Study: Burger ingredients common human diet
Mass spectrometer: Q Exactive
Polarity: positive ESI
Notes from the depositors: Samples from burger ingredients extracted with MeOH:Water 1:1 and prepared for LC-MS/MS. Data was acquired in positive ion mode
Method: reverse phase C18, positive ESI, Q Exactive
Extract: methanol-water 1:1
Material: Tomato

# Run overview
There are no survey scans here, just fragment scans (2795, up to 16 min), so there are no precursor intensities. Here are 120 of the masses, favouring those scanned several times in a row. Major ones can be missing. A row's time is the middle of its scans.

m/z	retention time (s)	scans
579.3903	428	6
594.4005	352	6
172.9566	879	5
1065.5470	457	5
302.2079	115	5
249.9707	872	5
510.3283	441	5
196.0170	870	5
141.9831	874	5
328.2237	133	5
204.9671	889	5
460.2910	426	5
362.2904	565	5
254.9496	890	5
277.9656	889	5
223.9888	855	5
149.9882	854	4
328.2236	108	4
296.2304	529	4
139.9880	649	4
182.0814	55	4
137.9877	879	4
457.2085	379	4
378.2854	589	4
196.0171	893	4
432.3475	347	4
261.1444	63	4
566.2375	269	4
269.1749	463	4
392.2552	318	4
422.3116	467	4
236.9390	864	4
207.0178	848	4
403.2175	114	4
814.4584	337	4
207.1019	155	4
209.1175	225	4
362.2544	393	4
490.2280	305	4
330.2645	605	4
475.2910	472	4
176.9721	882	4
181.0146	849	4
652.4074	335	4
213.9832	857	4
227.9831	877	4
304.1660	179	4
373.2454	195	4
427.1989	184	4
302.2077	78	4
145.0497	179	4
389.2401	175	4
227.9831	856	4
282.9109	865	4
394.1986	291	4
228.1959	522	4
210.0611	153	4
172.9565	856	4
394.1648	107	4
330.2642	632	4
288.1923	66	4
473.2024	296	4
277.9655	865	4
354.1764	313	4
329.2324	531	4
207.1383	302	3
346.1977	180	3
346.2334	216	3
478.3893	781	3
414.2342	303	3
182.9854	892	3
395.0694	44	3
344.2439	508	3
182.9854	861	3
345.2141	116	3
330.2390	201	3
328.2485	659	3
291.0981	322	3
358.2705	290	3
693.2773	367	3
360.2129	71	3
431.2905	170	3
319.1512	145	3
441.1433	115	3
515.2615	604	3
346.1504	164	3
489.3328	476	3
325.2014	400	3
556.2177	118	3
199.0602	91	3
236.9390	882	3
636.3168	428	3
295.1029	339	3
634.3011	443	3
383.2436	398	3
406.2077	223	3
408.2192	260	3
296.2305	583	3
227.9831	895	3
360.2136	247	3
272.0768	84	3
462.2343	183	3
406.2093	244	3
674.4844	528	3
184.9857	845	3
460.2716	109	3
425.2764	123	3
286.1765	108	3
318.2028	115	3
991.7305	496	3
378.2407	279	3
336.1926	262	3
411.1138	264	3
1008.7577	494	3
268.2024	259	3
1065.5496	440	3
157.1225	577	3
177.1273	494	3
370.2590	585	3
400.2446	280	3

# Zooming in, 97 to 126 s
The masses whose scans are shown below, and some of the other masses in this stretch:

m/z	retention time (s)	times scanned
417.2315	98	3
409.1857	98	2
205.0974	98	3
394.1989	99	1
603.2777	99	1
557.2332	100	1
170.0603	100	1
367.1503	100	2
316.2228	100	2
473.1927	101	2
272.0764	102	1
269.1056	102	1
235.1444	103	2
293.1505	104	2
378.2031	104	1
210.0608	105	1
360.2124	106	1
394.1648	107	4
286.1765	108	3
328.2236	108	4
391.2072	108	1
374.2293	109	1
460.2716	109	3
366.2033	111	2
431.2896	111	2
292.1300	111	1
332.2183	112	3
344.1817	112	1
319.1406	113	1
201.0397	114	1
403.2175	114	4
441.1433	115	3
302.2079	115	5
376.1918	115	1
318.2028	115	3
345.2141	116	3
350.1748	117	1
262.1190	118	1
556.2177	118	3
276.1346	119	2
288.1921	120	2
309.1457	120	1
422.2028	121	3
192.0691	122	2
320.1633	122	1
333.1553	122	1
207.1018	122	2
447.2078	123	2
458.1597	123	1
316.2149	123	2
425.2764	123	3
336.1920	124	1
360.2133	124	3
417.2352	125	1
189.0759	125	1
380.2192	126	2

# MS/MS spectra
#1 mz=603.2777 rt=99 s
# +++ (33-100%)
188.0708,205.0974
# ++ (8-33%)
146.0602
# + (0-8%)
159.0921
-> Formula candidates: C27H43N2O13+, score 0.19.

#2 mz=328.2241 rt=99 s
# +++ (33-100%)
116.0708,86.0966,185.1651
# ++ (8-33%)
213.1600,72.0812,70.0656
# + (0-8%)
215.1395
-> Ion C16H30N3O4+, likely [M+H]+ of C16H29N3O4; structure open.
Structure candidates for C16H29N3O4 [M+H]+, most likely first: Ile-Val-Pro, CCC(C)C(N)C(=O)NC(C(=O)N1CCCC1C(=O)O)C(C)C (10%); Val-Ile-Pro, CCC(C)C(NC(=O)C(N)C(C)C)C(=O)N1CCCC1C(=O)O (8%); Leu-Val-Pro, CC(C)CC(N)C(=O)NC(C(=O)N1CCCC1C(=O)O)C(C)C (6%); Val-Leu-Pro, CC(C)CC(NC(=O)C(N)C(C)C)C(=O)N1CCCC1C(=O)O (4%); none of these (72%)
Annotated peaks: 70.0656 C4H8N+; 72.0812 C4H10N+; 86.0966 C5H12N+; 116.0708 C5H10NO2+; 185.1651 C10H21N2O+; 213.1600 C11H21N2O2+

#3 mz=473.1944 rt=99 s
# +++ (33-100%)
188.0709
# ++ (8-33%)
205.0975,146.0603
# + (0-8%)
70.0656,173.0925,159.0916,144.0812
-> Best ion formula, uncertain: C24H29N2O8+.
Annotated peaks: 70.0656 C4H8N+; 146.0603 C9H8NO+; 173.0925 C7H13N2O3+; 188.0709 C11H10NO2+; 205.0975 C11H13N2O2+

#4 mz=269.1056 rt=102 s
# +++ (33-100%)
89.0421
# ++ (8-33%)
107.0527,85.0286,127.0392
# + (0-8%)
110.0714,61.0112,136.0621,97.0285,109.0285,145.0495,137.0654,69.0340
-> Ion C10H21O6S+, likely [M+H]+ of C10H20O6S; structure open.
Structure candidates for C10H20O6S [M+H]+, most likely first: 2-(hydroxymethyl)-6-(4-sulfanylbutoxy)oxane-3,4,5-triol, OCC1OC(OCCCCS)C(O)C(O)C1O (13%); none of these (87%)
Annotated peaks: 61.0112 C2H5S+; 85.0286 C4H5O2+; 89.0421 C4H9S+; 97.0285 C5H5O2+; 107.0527 C4H11OS+; 109.0285 C6H5O2+; 127.0392 C6H7O3+

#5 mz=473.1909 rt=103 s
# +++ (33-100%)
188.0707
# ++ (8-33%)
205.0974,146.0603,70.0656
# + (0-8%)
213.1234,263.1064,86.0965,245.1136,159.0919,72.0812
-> Ion C24H29N2O8+, likely [M+H]+ of C24H28N2O8; structure open.
Structure candidates for C24H28N2O8 [M+H]+, most likely first: O=C(O)C(Cc1c[nH]c2ccccc12)NCc1ccccc1OC1OC(CO)C(O)C(O)C1O (in silico) (7%); O=C(O)C(Cc1c[nH]c2ccccc12)NCc1ccc(OC2OC(CO)C(O)C(O)C2O)cc1 (in silico) (3%); none of these (90%)
Annotated peaks: 70.0656 C4H8N+; 146.0603 C9H8NO+; 188.0707 C11H10NO2+; 205.0974 C11H13N2O2+

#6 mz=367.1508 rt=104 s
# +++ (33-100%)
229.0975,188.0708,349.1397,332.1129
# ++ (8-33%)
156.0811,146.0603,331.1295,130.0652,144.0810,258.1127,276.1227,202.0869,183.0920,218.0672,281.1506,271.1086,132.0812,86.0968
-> [M+H]+ of C17H22N2O7; probably 1-beta-D-Glucopyranosyl-L-tryptophan, NC(Cc1cn(C2OC(CO)C(O)C(O)C2O)c2ccccc12)C(=O)O or a near isomer.
Annotated peaks: 86.0968 C5H12N+; 130.0652 C9H8N+; 132.0812 C9H10N+; 144.0810 C10H10N+; 146.0603 C9H8NO+; 156.0811 C11H10N+; 183.0920 C12H11N2+; 188.0708 C11H10NO2+; 202.0869 C12H12NO2+; 229.0975 C13H13N2O2+; 258.1127 C15H16NO3+; 271.1086 C15H15N2O3+; 276.1227 C15H18NO4+; 281.1506 C14H21N2O4+; 331.1295 C17H19N2O5+; 332.1129 C17H18NO6+; 349.1397 C17H21N2O6+

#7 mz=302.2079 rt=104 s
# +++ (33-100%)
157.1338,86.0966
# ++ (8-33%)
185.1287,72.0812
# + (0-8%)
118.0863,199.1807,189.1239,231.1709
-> Tentatively Ala-Ile-Val, CCC(C)C(NC(=O)C(C)N)C(=O)NC(C(=O)O)C(C)C or a related isomer (C14H27N3O4, [M+H]+).
Annotated peaks: 72.0812 C4H10N+; 86.0966 C5H12N+; 118.0863 C5H12NO2+; 157.1338 C8H17N2O+; 185.1287 C9H17N2O2+

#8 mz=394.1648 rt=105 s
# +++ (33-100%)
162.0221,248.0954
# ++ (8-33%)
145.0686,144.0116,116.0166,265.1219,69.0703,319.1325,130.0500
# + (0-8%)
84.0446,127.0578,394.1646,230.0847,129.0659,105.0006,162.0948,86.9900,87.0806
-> Ion C15H28N3O7S+, likely [M+H]+ of C15H27N3O7S; structure open. Class: Carboxylic acids and derivatives.
Structure candidates for C15H27N3O7S [M+H]+, most likely first: NC(CCC(=O)NC(CSCCCCCO)C(=O)NCC(=O)O)C(=O)O (9%); CC(C)(CCO)SCC(NC(=O)CCC(N)C(=O)O)C(=O)NCC(=O)O (9%); CCCC(O)CSCC(NC(=O)CCC(N)C(=O)O)C(=O)NCC(=O)O (5%); none of these (77%)
Annotated peaks: 69.0703 C5H9+; 84.0446 C4H6NO+; 116.0166 C4H6NOS+; 127.0578 C7H11S+; 130.0500 C5H8NO3+; 144.0116 C5H6NO2S+; 145.0686 C7H13OS+; 162.0221 C5H8NO3S+; 230.0847 C10H16NO3S+; 248.0954 C10H18NO4S+; 265.1219 C10H21N2O4S+; 319.1325 C13H23N2O5S+; 394.1646 C15H28N3O7S+ (precursor)

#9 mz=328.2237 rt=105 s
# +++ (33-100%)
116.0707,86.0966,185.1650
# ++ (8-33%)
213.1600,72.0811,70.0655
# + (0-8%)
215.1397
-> Ion C16H30N3O4+, likely [M+H]+ of C16H29N3O4; structure open.
Structure candidates for C16H29N3O4 [M+H]+, most likely first: Ile-Val-Pro, CCC(C)C(N)C(=O)NC(C(=O)N1CCCC1C(=O)O)C(C)C (10%); Val-Ile-Pro, CCC(C)C(NC(=O)C(N)C(C)C)C(=O)N1CCCC1C(=O)O (8%); Leu-Val-Pro, CC(C)CC(N)C(=O)NC(C(=O)N1CCCC1C(=O)O)C(C)C (6%); Val-Leu-Pro, CC(C)CC(NC(=O)C(N)C(C)C)C(=O)N1CCCC1C(=O)O (4%); none of these (72%)
Annotated peaks: 70.0655 C4H8N+; 72.0811 C4H10N+; 86.0966 C5H12N+; 116.0707 C5H10NO2+; 185.1650 C10H21N2O+; 213.1600 C11H21N2O2+

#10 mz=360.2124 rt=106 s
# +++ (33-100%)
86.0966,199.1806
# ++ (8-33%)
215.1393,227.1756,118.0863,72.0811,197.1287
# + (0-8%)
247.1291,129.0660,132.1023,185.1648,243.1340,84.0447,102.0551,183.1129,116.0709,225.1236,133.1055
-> Ion C16H30N3O6+, likely [M+H]+ of C16H29N3O6; structure open.
Structure candidates for C16H29N3O6 [M+H]+, most likely first: Ile-Ile-Asp, CCC(C)C(N)C(=O)NC(C(=O)NC(CC(=O)O)C(=O)O)C(C)CC (11%); Ile-Leu-Asp, CCC(C)C(N)C(=O)NC(CC(C)C)C(=O)NC(CC(=O)O)C(=O)O (9%); Leu-Ile-Asp, CCC(C)C(NC(=O)C(N)CC(C)C)C(=O)NC(CC(=O)O)C(=O)O (8%); Leu-Leu-Asp, CC(C)CC(N)C(=O)NC(CC(C)C)C(=O)NC(CC(=O)O)C(=O)O (6%); none of these (66%)
Annotated peaks: 72.0811 C4H10N+; 86.0966 C5H12N+; 118.0863 C5H12NO2+; 129.0660 C5H9N2O2+; 197.1287 C10H17N2O2+; 199.1806 C11H23N2O+; 215.1393 C10H19N2O3+; 227.1756 C12H23N2O2+; 247.1291 C10H19N2O5+

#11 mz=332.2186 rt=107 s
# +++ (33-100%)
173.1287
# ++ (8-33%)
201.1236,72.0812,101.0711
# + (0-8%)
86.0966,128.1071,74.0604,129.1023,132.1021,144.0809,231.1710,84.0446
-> Ion C15H30N3O5+, likely [M+H]+ of C15H29N3O5; structure open.
Structure candidates for C15H29N3O5 [M+H]+, most likely first: Thr-Val-Leu, CC(C)CC(NC(=O)C(NC(=O)C(N)C(C)O)C(C)C)C(=O)O (20%); Thr-Val-Ile, CCC(C)C(NC(=O)C(NC(=O)C(N)C(C)O)C(C)C)C(=O)O (14%); none of these (66%)
Annotated peaks: 72.0812 C4H10N+; 74.0604 C3H8NO+; 86.0966 C5H12N+; 101.0711 C4H9N2O+; 128.1071 C7H14NO+; 129.1023 C6H13N2O+; 132.1021 C6H14NO2+; 173.1287 C8H17N2O2+; 201.1236 C9H17N2O3+

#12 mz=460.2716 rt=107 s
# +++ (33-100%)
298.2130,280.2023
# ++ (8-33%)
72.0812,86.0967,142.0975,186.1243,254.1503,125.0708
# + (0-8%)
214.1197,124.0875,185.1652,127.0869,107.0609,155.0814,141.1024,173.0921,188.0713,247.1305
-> Fragments with one fitting formula: 142.0975 C6H12N3O+, 125.0708 C6H9N2O+, 86.0967 C5H12N+, 72.0812 C4H10N+. Often a marker: 86.0967 (leucine or isoleucine immonium); isomers are possible.

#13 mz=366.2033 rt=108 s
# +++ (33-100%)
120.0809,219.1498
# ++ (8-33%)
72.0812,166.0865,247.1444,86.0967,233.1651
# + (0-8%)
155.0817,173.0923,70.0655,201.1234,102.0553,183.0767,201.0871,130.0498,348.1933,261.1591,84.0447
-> Tentatively Val-Phe-Thr, CC(C)C(N)C(=O)NC(Cc1ccccc1)C(=O)NC(C(=O)O)C(C)O or a related isomer (C18H27N3O5, [M+H]+). Class: Polypeptides.
Annotated peaks: 70.0655 C4H8N+; 72.0812 C4H10N+; 86.0967 C5H12N+; 120.0809 C8H10N+; 155.0817 C7H11N2O2+; 166.0865 C9H12NO2+; 173.0923 C7H13N2O3+; 201.1234 C9H17N2O3+; 219.1498 C13H19N2O+; 233.1651 C14H21N2O+; 247.1444 C14H19N2O2+

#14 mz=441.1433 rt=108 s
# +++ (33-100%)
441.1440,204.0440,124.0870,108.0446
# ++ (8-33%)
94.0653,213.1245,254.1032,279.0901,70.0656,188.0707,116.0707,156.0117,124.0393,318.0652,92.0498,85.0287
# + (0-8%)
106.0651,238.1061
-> Likely Cc1cc(C)nc(NS(=O)(=O)c2ccc(NC3OC(CO)C(O)C(O)C3O)cc2)n1 (C18H24N4O7S, [M+H]+).
Structure candidates for C18H24N4O7S [M+H]+, most likely first: Cc1cc(C)nc(NS(=O)(=O)c2ccc(NC3OC(CO)C(O)C(O)C3O)cc2)n1 (71%); none of these (29%)
Annotated peaks: 70.0656 C4H8N+; 85.0287 C4H5O2+; 92.0498 C6H6N+; 94.0653 C6H8N+; 106.0651 C7H8N+; 108.0446 C6H6NO+; 116.0707 C5H10NO2+; 124.0393 C6H6NO2+; 124.0870 C6H10N3+; 156.0117 C6H6NO2S+; 188.0707 C11H10NO2+; 213.1245 C10H17N2O3+; 254.1032 C12H16NO5+; 279.0901 C11H19O6S+; 318.0652 C12H16NO7S+; 441.1440 C18H25N4O7S+ (precursor)

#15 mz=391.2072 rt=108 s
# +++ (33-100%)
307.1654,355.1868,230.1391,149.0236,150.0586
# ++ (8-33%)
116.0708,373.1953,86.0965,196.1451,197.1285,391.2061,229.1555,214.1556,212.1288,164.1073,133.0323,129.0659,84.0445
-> Ion C17H31N2O8+, likely [M+H]+ of C17H30N2O8; structure open. A better scan would help confirm this.
Structure candidates for C17H30N2O8 [M+H]+, most likely first: CC(C)CC(NCC(=O)C(O)C(O)C(O)CO)C(=O)N1CCCC1C(=O)O (in silico) (12%); none of these (88%)
Annotated peaks: 84.0445 C4H6NO+; 86.0965 C5H12N+; 116.0708 C5H10NO2+; 129.0659 C5H9N2O2+; 149.0236 C8H5O3+; 164.1073 C10H14NO+; 197.1285 C10H17N2O2+; 212.1288 C11H18NO3+; 229.1555 C11H21N2O3+; 230.1391 C11H20NO4+; 307.1654 C16H23N2O4+; 355.1868 C17H27N2O6+; 391.2061 C17H31N2O8+ (precursor)

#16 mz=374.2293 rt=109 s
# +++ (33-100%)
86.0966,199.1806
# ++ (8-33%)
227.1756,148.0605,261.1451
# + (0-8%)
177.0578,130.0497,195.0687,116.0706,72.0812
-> Tentatively Ile-Ile-Glu, CCC(C)C(N)C(=O)NC(C(=O)NC(CCC(=O)O)C(=O)O)C(C)CC or a related isomer (C17H31N3O6, [M+H]+).
Structure candidates for C17H31N3O6 [M+H]+, most likely first: Ile-Ile-Glu, CCC(C)C(N)C(=O)NC(C(=O)NC(CCC(=O)O)C(=O)O)C(C)CC (16%); Leu-Leu-Glu, CC(C)CC(N)C(=O)NC(CC(C)C)C(=O)NC(CCC(=O)O)C(=O)O (10%); Ile-Leu-Glu, CCC(C)C(N)C(=O)NC(CC(C)C)C(=O)NC(CCC(=O)O)C(=O)O (7%); Leu-Ile-Glu, CCC(C)C(NC(=O)C(N)CC(C)C)C(=O)NC(CCC(=O)O)C(=O)O (5%); none of these (62%)
Annotated peaks: 86.0966 C5H12N+; 148.0605 C5H10NO4+; 199.1806 C11H23N2O+; 227.1756 C12H23N2O2+; 261.1451 C11H21N2O5+

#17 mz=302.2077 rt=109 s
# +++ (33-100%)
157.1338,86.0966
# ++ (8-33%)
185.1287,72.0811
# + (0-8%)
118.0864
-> Tentatively Ala-Ile-Val, CCC(C)C(NC(=O)C(C)N)C(=O)NC(C(=O)O)C(C)C or a related isomer (C14H27N3O4, [M+H]+).
Annotated peaks: 72.0811 C4H10N+; 86.0966 C5H12N+; 157.1338 C8H17N2O+; 185.1287 C9H17N2O2+

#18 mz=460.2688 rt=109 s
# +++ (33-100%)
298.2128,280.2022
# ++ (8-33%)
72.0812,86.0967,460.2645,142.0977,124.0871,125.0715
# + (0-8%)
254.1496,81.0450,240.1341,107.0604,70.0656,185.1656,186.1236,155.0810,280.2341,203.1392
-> Fragments with one fitting formula: 142.0977 C6H12N3O+, 125.0715 C6H9N2O+, 124.0871 C6H10N3+, 86.0967 C5H12N+, 81.0450 C4H5N2+, 72.0812 C4H10N+.

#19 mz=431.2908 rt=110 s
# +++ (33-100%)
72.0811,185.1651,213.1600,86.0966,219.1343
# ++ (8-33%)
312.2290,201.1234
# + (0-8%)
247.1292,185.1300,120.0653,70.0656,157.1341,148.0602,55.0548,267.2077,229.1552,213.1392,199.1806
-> Best ion formula, uncertain: C25H39N2O4+.
Annotated peaks: 70.0656 C4H8N+; 72.0811 C4H10N+; 86.0966 C5H12N+; 120.0653 C4H10NO3+; 148.0602 C5H10NO4+; 157.1341 C8H17N2O+; 185.1651 C10H21N2O+; 201.1234 C9H17N2O3+; 213.1600 C11H21N2O2+; 219.1343 C9H19N2O4+

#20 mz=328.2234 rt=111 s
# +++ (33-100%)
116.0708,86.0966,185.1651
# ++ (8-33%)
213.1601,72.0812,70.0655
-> Ion C16H30N3O4+, likely [M+H]+ of C16H29N3O4; structure open. Class: Carboxylic acids and derivatives.
Structure candidates for C16H29N3O4 [M+H]+, most likely first: Ile-Val-Pro, CCC(C)C(N)C(=O)NC(C(=O)N1CCCC1C(=O)O)C(C)C (10%); Val-Ile-Pro, CCC(C)C(NC(=O)C(N)C(C)C)C(=O)N1CCCC1C(=O)O (8%); Leu-Val-Pro, CC(C)CC(N)C(=O)NC(C(=O)N1CCCC1C(=O)O)C(C)C (6%); Val-Leu-Pro, CC(C)CC(NC(=O)C(N)C(C)C)C(=O)N1CCCC1C(=O)O (4%); none of these (72%)
Annotated peaks: 70.0655 C4H8N+; 72.0812 C4H10N+; 86.0966 C5H12N+; 116.0708 C5H10NO2+; 185.1651 C10H21N2O+; 213.1601 C11H21N2O2+

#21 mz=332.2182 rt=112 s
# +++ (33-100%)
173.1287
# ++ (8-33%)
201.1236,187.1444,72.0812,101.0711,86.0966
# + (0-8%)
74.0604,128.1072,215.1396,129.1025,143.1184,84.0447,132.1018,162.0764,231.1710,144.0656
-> Ion C15H30N3O5+, likely [M+H]+ of C15H29N3O5; structure open.
Structure candidates for C15H29N3O5 [M+H]+, most likely first: Thr-Val-Leu, CC(C)CC(NC(=O)C(NC(=O)C(N)C(C)O)C(C)C)C(=O)O (20%); Thr-Val-Ile, CCC(C)C(NC(=O)C(NC(=O)C(N)C(C)O)C(C)C)C(=O)O (14%); none of these (66%)
Annotated peaks: 72.0812 C4H10N+; 74.0604 C3H8NO+; 86.0966 C5H12N+; 101.0711 C4H9N2O+; 128.1072 C7H14NO+; 129.1025 C6H13N2O+; 143.1184 C7H15N2O+; 173.1287 C8H17N2O2+; 187.1444 C9H19N2O2+; 201.1236 C9H17N2O3+; 215.1396 C10H19N2O3+

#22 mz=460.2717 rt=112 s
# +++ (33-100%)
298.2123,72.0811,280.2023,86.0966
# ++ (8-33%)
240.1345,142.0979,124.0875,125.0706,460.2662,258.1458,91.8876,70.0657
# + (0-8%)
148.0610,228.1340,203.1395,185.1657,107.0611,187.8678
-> Fragments with one fitting formula: 142.0979 C6H12N3O+, 107.0611 C6H7N2+, 86.0966 C5H12N+, 72.0811 C4H10N+, 70.0657 C4H8N+. Often a marker: 86.0966 (leucine or isoleucine immonium); isomers are possible.

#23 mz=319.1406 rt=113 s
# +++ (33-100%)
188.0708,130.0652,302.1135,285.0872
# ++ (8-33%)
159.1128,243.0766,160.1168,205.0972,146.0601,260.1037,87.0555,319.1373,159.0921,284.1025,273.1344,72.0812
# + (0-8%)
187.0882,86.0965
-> [M+H]+ of C15H18N4O4; probably Asn-Trp, NC(=O)CC(N)C(=O)NC(Cc1c[nH]c2ccccc12)C(=O)O or a near isomer. Class: Carboxylic acids and derivatives.
Annotated peaks: 72.0812 C4H10N+; 86.0965 C5H12N+; 87.0555 C3H7N2O+; 130.0652 C9H8N+; 146.0601 C9H8NO+; 159.0921 C10H11N2+; 159.1128 C7H15N2O2+; 188.0708 C11H10NO2+; 205.0972 C11H13N2O2+; 243.0766 C13H11N2O3+; 260.1037 C13H14N3O3+; 273.1344 C14H17N4O2+; 284.1025 C15H14N3O3+; 302.1135 C15H16N3O4+; 319.1373 C15H19N4O4+ (precursor)

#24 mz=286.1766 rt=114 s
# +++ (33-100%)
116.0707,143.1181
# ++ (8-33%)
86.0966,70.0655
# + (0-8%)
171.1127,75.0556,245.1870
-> Tentatively Ala-Val-Pro, CC(N)C(=O)NC(C(=O)N1CCCC1C(=O)O)C(C)C or a related isomer (C13H23N3O4, [M+H]+). Class: Carboxylic acids and derivatives.
Annotated peaks: 70.0655 C4H8N+; 86.0966 C5H12N+; 116.0707 C5H10NO2+; 143.1181 C7H15N2O+; 171.1127 C8H15N2O2+

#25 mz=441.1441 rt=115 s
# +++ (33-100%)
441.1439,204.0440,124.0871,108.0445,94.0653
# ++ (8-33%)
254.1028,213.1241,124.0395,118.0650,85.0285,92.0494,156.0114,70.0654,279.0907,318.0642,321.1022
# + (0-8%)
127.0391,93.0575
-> Likely Cc1cc(C)nc(NS(=O)(=O)c2ccc(NC3OC(CO)C(O)C(O)C3O)cc2)n1 (C18H24N4O7S, [M+H]+). Class: Benzene and substituted derivatives.
Structure candidates for C18H24N4O7S [M+H]+, most likely first: Cc1cc(C)nc(NS(=O)(=O)c2ccc(NC3OC(CO)C(O)C(O)C3O)cc2)n1 (72%); none of these (28%)
Annotated peaks: 70.0654 C4H8N+; 85.0285 C4H5O2+; 92.0494 C6H6N+; 94.0653 C6H8N+; 108.0445 C6H6NO+; 118.0650 C8H8N+; 124.0395 C6H6NO2+; 124.0871 C6H10N3+; 127.0391 C6H7O3+; 156.0114 C6H6NO2S+; 213.1241 C10H17N2O3+; 254.1028 C12H16NO5+; 318.0642 C12H16NO7S+; 321.1022 C14H17N4O3S+; 441.1439 C18H25N4O7S+ (precursor)

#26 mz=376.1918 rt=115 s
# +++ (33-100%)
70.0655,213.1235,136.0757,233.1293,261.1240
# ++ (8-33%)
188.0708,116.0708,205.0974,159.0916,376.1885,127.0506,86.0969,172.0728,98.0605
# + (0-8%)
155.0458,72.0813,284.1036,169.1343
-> Fragments with one fitting formula: 169.1343 C9H17N2O+, 159.0916 C10H11N2+, 155.0458 C6H7N2O3+, 136.0757 C8H10NO+, 127.0506 C5H7N2O2+, 116.0708 C5H10NO2+, 98.0605 C5H8NO+, 86.0969 C5H12N+, 72.0813 C4H10N+, 70.0655 C4H8N+. Often a marker: 136.0757 (tyrosine immonium), 70.0655 (proline immonium); isomers are possible.

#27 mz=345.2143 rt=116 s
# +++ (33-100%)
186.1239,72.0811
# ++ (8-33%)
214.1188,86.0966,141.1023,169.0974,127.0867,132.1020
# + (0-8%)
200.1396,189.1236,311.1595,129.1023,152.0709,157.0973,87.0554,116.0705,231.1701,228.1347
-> Ion C15H29N4O5+, likely [M+H]+ of C15H28N4O5; structure open.
Structure candidates for C15H28N4O5 [M+H]+, most likely first: Val-Asn-Ile, CCC(C)C(NC(=O)C(CC(N)=O)NC(=O)C(N)C(C)C)C(=O)O (17%); Val-Asn-Leu, CC(C)CC(NC(=O)C(CC(N)=O)NC(=O)C(N)C(C)C)C(=O)O (14%); none of these (69%)
Annotated peaks: 72.0811 C4H10N+; 86.0966 C5H12N+; 87.0554 C3H7N2O+; 127.0867 C6H11N2O+; 129.1023 C6H13N2O+; 132.1020 C6H14NO2+; 141.1023 C7H13N2O+; 152.0709 C8H10NO2+; 157.0973 C7H13N2O2+; 169.0974 C8H13N2O2+; 186.1239 C8H16N3O2+; 189.1236 C8H17N2O3+; 200.1396 C9H18N3O2+; 214.1188 C9H16N3O3+

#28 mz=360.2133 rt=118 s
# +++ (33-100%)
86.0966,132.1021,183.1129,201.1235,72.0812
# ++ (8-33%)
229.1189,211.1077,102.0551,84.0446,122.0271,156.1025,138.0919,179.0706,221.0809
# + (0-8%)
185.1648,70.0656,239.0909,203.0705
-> Tentatively Glu-Val-Leu, CC(C)CC(NC(=O)C(NC(=O)C(N)CCC(=O)O)C(C)C)C(=O)O or a related isomer (C16H29N3O6, [M+H]+).
Structure candidates for C16H29N3O6 [M+H]+, most likely first: Glu-Val-Leu, CC(C)CC(NC(=O)C(NC(=O)C(N)CCC(=O)O)C(C)C)C(=O)O (36%); Glu-Val-Ile, CCC(C)C(NC(=O)C(NC(=O)C(N)CCC(=O)O)C(C)C)C(=O)O (5%); none of these (59%)
Annotated peaks: 70.0656 C4H8N+; 72.0812 C4H10N+; 84.0446 C4H6NO+; 86.0966 C5H12N+; 102.0551 C4H8NO2+; 132.1021 C6H14NO2+; 138.0919 C8H12NO+; 156.1025 C8H14NO2+; 179.0706 C10H11O3+; 183.1129 C9H15N2O2+; 185.1648 C10H21N2O+; 201.1235 C9H17N2O3+; 211.1077 C10H15N2O3+; 229.1189 C10H17N2O4+

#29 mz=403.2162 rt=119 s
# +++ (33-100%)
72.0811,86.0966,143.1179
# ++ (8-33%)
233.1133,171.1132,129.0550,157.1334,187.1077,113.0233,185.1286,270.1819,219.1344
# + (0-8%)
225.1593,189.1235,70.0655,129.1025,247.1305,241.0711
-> Fragments with one fitting formula: 171.1132 C8H15N2O2+, 157.1334 C8H17N2O+, 143.1179 C7H15N2O+, 129.0550 C6H9O3+, 113.0233 C5H5O3+, 86.0966 C5H12N+, 72.0811 C4H10N+. Often a marker: 86.0966 (leucine or isoleucine immonium); isomers are possible.

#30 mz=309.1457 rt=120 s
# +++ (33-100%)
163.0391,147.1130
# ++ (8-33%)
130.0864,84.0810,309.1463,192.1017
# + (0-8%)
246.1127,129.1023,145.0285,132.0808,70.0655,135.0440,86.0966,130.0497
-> [M+H]+ of C15H20N2O5; best candidate, uncertain: Caffeoyl lysine, NC(CCCCNC(=O)C=Cc1ccc(O)c(O)c1)C(=O)O.
Structure candidates for C15H20N2O5 [M+H]+, most likely first: Caffeoyl lysine, NC(CCCCNC(=O)C=Cc1ccc(O)c(O)c1)C(=O)O (53%); NCCCCC(NC(=O)C=Cc1ccc(O)c(O)c1)C(=O)O (in silico) (8%); none of these (39%)
Annotated peaks: 84.0810 C5H10N+; 129.1023 C6H13N2O+; 130.0864 C6H12NO2+; 147.1130 C6H15N2O2+; 163.0391 C9H7O3+; 192.1017 C11H14NO2+; 246.1127 C14H16NO3+; 309.1463 C15H21N2O5+ (precursor)

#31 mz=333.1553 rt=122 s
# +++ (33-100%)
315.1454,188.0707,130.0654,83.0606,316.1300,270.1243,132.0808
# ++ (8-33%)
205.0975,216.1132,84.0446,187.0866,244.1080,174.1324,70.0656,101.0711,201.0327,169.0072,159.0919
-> Tentatively Glutaminyl-tryptophan, NC(=O)CCC(N)C(=O)NC(Cc1c[nH]c2ccccc12)C(=O)O or a related isomer (C16H20N4O4, [M+H]+).
Annotated peaks: 70.0656 C4H8N+; 83.0606 C4H7N2+; 84.0446 C4H6NO+; 101.0711 C4H9N2O+; 130.0654 C9H8N+; 132.0808 C9H10N+; 159.0919 C10H11N2+; 187.0866 C11H11N2O+; 188.0707 C11H10NO2+; 205.0975 C11H13N2O2+; 216.1132 C12H14N3O+; 244.1080 C13H14N3O2+; 270.1243 C15H16N3O2+; 315.1454 C16H19N4O3+; 316.1300 C16H18N3O4+

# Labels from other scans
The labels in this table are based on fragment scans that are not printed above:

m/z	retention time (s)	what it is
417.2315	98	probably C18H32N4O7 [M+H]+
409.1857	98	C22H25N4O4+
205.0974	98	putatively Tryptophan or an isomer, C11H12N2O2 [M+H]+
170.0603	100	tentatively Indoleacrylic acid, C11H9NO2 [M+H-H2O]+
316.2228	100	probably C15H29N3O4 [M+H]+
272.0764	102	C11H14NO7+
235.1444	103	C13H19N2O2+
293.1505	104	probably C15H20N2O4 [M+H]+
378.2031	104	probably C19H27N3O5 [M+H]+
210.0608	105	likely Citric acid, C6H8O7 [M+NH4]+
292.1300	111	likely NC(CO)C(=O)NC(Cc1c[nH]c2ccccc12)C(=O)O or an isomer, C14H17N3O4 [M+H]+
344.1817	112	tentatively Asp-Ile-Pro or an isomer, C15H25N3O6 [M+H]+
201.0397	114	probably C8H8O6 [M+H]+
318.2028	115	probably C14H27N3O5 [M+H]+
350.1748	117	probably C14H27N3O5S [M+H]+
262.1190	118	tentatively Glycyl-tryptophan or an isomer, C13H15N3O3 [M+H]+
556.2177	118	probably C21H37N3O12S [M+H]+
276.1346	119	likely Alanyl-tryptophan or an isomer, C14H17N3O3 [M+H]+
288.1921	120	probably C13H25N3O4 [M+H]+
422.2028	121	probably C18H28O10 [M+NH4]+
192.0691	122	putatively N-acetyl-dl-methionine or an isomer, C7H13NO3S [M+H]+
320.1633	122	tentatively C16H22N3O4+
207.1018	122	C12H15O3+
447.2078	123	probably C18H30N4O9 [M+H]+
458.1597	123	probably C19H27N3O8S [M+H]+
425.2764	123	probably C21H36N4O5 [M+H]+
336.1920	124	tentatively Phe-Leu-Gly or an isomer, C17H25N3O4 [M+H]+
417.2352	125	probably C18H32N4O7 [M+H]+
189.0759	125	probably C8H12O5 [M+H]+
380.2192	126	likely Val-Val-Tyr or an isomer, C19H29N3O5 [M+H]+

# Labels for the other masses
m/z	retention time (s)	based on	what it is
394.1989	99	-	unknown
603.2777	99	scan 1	unknown
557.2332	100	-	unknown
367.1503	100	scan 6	likely 1-beta-D-Glucopyranosyl-L-tryptophan or an isomer, C17H22N2O7 [M+H]+
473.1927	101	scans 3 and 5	probably C24H28N2O8 [M+H]+
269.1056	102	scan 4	probably C10H20O6S [M+H]+
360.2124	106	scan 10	probably C16H29N3O6 [M+H]+
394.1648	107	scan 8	probably C15H27N3O7S [M+H]+
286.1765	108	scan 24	tentatively Ala-Val-Pro or an isomer, C13H23N3O4 [M+H]+
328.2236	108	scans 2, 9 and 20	probably C16H29N3O4 [M+H]+
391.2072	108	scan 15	probably C17H30N2O8 [M+H]+
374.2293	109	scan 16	tentatively Ile-Ile-Glu or an isomer, C17H31N3O6 [M+H]+
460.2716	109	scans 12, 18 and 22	unknown
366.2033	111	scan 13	tentatively Val-Phe-Thr or an isomer, C18H27N3O5 [M+H]+
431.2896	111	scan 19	tentatively C25H39N2O4+
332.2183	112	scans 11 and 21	probably C15H29N3O5 [M+H]+
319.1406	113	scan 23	likely Asn-Trp or an isomer, C15H18N4O4 [M+H]+
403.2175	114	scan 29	unknown
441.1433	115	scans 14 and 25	likely Cc1cc(C)nc(NS(=O)(=O)c2ccc(NC3OC(CO)C(O)C(O)C3O)cc2)n1, C18H24N4O7S [M+H]+
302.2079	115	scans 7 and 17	tentatively Ala-Ile-Val or an isomer, C14H27N3O4 [M+H]+
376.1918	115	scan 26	unknown
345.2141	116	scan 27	probably C15H28N4O5 [M+H]+
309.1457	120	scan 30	tentatively Caffeoyl lysine, C15H20N2O5 [M+H]+
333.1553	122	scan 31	tentatively Glutaminyl-tryptophan or an isomer, C16H20N4O4 [M+H]+
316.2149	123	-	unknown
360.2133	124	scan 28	tentatively Glu-Val-Leu or an isomer, C16H29N3O6 [M+H]+